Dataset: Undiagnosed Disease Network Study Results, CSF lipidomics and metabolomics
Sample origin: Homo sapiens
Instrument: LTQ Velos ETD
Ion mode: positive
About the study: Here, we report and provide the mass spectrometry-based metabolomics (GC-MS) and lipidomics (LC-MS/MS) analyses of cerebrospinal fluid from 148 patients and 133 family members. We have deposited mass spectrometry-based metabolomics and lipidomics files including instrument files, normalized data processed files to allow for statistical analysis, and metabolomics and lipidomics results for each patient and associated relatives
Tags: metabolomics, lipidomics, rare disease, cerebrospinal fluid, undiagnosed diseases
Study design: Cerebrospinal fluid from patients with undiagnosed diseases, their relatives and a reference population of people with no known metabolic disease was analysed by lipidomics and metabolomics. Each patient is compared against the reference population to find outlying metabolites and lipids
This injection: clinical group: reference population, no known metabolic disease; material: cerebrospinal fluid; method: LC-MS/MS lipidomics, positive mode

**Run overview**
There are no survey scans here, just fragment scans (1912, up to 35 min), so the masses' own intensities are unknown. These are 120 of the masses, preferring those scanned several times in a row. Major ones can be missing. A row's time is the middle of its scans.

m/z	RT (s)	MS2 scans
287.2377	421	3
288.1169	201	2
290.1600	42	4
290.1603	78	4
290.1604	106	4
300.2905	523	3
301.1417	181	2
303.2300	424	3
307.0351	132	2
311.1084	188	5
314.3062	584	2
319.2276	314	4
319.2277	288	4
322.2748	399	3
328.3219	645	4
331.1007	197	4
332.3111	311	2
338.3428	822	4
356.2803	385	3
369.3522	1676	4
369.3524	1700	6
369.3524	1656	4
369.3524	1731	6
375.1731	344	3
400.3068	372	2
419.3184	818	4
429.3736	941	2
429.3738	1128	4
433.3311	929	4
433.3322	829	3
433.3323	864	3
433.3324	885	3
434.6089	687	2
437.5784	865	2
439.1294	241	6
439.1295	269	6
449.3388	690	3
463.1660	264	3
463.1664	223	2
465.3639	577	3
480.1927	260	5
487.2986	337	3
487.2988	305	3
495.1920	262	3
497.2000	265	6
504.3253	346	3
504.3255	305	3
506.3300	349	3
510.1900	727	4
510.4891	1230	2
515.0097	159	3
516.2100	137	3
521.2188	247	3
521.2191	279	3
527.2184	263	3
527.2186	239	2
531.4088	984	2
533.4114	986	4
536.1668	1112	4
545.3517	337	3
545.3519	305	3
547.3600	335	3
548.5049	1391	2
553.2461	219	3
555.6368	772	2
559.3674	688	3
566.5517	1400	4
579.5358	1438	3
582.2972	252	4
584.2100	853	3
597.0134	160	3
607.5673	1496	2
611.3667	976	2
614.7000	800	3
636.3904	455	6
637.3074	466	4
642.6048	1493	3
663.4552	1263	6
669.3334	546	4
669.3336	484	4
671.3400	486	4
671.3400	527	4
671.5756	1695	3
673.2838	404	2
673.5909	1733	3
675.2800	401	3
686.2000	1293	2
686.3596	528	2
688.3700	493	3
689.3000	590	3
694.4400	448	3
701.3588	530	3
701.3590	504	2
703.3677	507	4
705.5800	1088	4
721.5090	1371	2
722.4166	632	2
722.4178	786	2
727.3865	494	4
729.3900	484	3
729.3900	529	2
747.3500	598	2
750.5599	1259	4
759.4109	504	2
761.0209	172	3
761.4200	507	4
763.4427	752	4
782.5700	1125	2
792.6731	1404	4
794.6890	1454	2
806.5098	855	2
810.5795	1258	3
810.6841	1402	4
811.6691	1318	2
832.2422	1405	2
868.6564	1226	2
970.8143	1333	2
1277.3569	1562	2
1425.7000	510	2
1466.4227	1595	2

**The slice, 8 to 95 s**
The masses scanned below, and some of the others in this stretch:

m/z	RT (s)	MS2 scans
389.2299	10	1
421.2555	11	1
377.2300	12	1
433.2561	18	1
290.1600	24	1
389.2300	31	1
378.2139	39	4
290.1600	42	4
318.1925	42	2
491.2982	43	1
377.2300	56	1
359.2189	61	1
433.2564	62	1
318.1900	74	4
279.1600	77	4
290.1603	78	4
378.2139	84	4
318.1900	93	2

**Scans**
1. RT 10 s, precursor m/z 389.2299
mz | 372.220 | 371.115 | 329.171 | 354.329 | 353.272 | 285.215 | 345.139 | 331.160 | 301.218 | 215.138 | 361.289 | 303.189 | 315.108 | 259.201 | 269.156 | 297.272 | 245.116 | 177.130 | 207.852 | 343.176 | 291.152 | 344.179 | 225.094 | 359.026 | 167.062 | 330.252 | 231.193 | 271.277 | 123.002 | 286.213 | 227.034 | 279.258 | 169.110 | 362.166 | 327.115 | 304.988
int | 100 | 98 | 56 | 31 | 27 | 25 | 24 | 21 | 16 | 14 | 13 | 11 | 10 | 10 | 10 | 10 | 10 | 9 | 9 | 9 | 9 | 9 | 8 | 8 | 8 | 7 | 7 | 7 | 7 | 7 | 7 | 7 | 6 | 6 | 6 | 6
Best ion formula, uncertain: C21H34NaO5+.

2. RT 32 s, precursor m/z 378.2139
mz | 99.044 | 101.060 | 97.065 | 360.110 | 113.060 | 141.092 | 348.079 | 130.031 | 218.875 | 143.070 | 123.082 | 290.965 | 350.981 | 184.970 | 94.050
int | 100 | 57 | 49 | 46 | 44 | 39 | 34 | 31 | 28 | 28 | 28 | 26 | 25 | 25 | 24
Best ion formula, uncertain: C17H32NO8+. A better scan would help confirm this. Estimated probability 0.66.
Peak assignments: 97.065 = C6H9O+ | 99.044 = C5H7O2+ | 101.060 = C5H9O2+ | 113.060 = C6H9O2+ | 141.092 = C8H13O2+ | 143.070 = C7H11O3+

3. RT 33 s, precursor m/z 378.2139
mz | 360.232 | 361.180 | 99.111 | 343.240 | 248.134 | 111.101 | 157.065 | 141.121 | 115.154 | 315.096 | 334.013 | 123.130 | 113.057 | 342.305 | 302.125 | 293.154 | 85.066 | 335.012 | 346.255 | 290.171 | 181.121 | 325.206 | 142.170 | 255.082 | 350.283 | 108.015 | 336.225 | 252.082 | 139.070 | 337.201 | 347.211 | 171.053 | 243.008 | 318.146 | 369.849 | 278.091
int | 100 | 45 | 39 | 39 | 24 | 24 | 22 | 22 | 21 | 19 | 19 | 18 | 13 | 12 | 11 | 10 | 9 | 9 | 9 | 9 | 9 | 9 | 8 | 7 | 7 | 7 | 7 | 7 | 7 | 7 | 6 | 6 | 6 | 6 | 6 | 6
Best ion formula, uncertain: C17H32NO8+. A better scan would help confirm this.

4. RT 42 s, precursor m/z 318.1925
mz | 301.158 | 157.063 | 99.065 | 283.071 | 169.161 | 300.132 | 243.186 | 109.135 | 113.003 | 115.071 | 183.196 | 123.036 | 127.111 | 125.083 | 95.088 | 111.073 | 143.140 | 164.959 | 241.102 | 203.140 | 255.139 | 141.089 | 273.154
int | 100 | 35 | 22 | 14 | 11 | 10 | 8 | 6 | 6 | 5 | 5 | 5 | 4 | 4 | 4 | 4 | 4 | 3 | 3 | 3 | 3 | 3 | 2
The ion is C15H28NO6+. A better scan would help confirm this. Some main peaks are unassigned, so the spectrum may be mixed.

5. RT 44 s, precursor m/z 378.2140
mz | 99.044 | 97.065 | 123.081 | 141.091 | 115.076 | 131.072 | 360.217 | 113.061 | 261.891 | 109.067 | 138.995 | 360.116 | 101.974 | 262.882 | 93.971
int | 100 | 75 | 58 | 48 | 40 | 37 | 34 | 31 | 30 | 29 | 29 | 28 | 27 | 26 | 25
Best ion formula, uncertain: C17H32NO8+. A better scan would help confirm this. Estimated probability 0.71.
Peak assignments: 97.065 = C6H9O+ | 99.044 = C5H7O2+ | 115.076 = C6H11O2+ | 123.081 = C8H11O+ | 141.091 = C8H13O2+

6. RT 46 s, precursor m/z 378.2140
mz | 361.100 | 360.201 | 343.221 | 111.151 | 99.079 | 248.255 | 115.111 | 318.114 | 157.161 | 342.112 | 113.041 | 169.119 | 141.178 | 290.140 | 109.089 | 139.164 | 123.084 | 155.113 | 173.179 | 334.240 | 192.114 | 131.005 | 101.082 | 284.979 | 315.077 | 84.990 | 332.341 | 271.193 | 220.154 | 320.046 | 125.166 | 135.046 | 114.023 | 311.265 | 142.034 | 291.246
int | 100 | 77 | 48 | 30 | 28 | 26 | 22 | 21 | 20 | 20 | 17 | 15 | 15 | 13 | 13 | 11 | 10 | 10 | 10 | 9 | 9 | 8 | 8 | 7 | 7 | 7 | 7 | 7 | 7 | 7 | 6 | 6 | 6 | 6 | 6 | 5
Best ion formula, uncertain: C17H32NO8+. A better scan would help confirm this.

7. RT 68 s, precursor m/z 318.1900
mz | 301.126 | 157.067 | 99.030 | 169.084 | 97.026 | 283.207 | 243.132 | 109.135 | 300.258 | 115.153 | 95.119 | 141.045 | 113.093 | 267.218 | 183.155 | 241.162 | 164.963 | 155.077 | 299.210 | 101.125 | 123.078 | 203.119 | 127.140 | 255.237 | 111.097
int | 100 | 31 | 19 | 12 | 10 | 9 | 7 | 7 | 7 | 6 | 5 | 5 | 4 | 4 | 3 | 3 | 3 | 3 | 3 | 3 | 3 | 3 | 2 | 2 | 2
The ion is C15H28NO6+. A better scan would help confirm this. Some main peaks are unassigned, so the spectrum may be mixed.

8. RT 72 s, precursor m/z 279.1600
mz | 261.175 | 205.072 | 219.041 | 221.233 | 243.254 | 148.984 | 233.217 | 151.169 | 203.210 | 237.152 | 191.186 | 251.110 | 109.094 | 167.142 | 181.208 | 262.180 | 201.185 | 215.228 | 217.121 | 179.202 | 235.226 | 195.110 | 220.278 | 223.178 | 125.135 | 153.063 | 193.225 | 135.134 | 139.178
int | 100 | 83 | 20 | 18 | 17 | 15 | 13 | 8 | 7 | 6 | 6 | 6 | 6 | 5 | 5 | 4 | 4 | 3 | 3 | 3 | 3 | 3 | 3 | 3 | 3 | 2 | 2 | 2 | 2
The ion is C16H23O4+. A better scan would help confirm this. Some main peaks are unassigned, so the spectrum may be mixed.

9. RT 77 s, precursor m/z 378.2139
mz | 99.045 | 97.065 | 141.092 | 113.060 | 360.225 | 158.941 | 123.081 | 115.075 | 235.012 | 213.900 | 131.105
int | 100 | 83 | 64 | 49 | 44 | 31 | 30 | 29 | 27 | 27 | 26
Best ion formula, uncertain: C17H32NO8+. A better scan would help confirm this. Estimated probability 0.71.
Peak assignments: 97.065 = C6H9O+ | 99.045 = C5H7O2+ | 113.060 = C6H9O2+ | 115.075 = C6H11O2+ | 123.081 = C8H11O+ | 141.092 = C8H13O2+

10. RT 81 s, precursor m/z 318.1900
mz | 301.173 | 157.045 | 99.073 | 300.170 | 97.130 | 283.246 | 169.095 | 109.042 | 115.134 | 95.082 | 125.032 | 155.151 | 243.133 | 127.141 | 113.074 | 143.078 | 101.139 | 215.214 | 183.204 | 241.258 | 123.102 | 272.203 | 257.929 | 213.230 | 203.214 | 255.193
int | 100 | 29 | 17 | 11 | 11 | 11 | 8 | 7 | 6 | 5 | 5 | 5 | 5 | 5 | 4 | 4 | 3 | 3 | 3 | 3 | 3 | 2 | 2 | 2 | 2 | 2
The ion is C15H28NO6+. A better scan would help confirm this. Some main peaks are unassigned, so the spectrum may be mixed.

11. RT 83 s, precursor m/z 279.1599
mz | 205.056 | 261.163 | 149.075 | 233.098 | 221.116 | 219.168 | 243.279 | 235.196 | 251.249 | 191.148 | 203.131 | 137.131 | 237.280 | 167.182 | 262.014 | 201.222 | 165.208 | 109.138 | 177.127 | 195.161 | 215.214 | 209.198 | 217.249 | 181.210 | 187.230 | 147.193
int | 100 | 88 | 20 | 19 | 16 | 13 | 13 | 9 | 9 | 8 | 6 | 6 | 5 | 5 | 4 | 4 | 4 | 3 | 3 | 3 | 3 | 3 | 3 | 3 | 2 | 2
The ion is C16H23O4+. A better scan would help confirm this. Some main peaks are unassigned, so the spectrum may be mixed.

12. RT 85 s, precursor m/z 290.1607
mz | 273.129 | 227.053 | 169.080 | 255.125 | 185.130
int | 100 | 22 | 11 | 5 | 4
The ion is C13H24NO6+. A better scan would help confirm this. Some main peaks are unassigned, so the spectrum may be mixed.

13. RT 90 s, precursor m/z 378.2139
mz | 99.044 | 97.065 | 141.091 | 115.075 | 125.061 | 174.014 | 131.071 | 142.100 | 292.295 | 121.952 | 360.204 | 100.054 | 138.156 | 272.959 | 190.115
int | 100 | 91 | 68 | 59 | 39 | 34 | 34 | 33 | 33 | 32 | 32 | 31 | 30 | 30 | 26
Best ion formula, uncertain: C17H32NO8+. A better scan would help confirm this. Estimated probability 0.62.
Peak assignments: 97.065 = C6H9O+ | 99.044 = C5H7O2+ | 115.075 = C6H11O2+ | 131.071 = C6H11O3+ | 141.091 = C8H13O2+ | 360.204 = C17H30NO7+ (loss of H2O)

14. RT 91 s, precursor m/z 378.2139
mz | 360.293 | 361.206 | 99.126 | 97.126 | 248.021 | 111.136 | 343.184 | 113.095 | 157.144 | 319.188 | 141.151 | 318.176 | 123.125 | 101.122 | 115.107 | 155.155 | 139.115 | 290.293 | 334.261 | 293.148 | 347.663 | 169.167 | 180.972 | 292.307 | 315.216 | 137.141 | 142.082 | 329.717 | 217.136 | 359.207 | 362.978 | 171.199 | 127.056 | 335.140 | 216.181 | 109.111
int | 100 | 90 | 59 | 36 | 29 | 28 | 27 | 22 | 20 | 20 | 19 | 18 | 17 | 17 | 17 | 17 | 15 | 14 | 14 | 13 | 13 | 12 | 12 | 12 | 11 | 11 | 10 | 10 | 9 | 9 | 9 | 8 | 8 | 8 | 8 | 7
Best ion formula, uncertain: C17H32NO8+. A better scan would help confirm this.

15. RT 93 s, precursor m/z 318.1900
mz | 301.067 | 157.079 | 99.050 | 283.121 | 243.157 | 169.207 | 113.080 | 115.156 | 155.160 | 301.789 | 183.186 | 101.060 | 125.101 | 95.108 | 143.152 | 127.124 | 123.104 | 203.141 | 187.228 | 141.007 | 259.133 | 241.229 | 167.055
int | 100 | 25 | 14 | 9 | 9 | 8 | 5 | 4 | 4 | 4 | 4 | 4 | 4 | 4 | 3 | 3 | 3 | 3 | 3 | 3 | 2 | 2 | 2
The ion is C15H28NO6+. A better scan would help confirm this. Some main peaks are unassigned, so the spectrum may be mixed.

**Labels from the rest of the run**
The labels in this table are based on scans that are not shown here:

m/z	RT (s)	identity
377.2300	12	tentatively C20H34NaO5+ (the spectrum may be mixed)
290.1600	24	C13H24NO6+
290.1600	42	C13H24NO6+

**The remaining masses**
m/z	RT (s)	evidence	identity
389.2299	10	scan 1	tentatively C21H34NaO5+
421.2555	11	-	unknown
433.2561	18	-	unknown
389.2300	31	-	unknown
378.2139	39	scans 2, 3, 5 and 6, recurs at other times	tentatively C17H32NO8+ (perhaps background, or a peak's tail)
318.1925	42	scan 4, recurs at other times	probably C15H28NO6+ (the spectrum may be mixed) (perhaps background, or a peak's tail)
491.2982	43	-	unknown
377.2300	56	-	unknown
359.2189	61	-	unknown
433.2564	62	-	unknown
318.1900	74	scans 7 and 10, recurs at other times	probably C15H28NO6+ (the spectrum may be mixed) (perhaps background, or a peak's tail)
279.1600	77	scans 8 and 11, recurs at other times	probably C16H23O4+ (the spectrum may be mixed) (perhaps background, or a peak's tail)
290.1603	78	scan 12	probably C13H24NO6+ (the spectrum may be mixed)
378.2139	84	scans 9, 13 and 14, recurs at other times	tentatively C17H32NO8+ (perhaps background, or a peak's tail)
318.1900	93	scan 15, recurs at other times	probably C15H28NO6+ (the spectrum may be mixed) (perhaps background, or a peak's tail)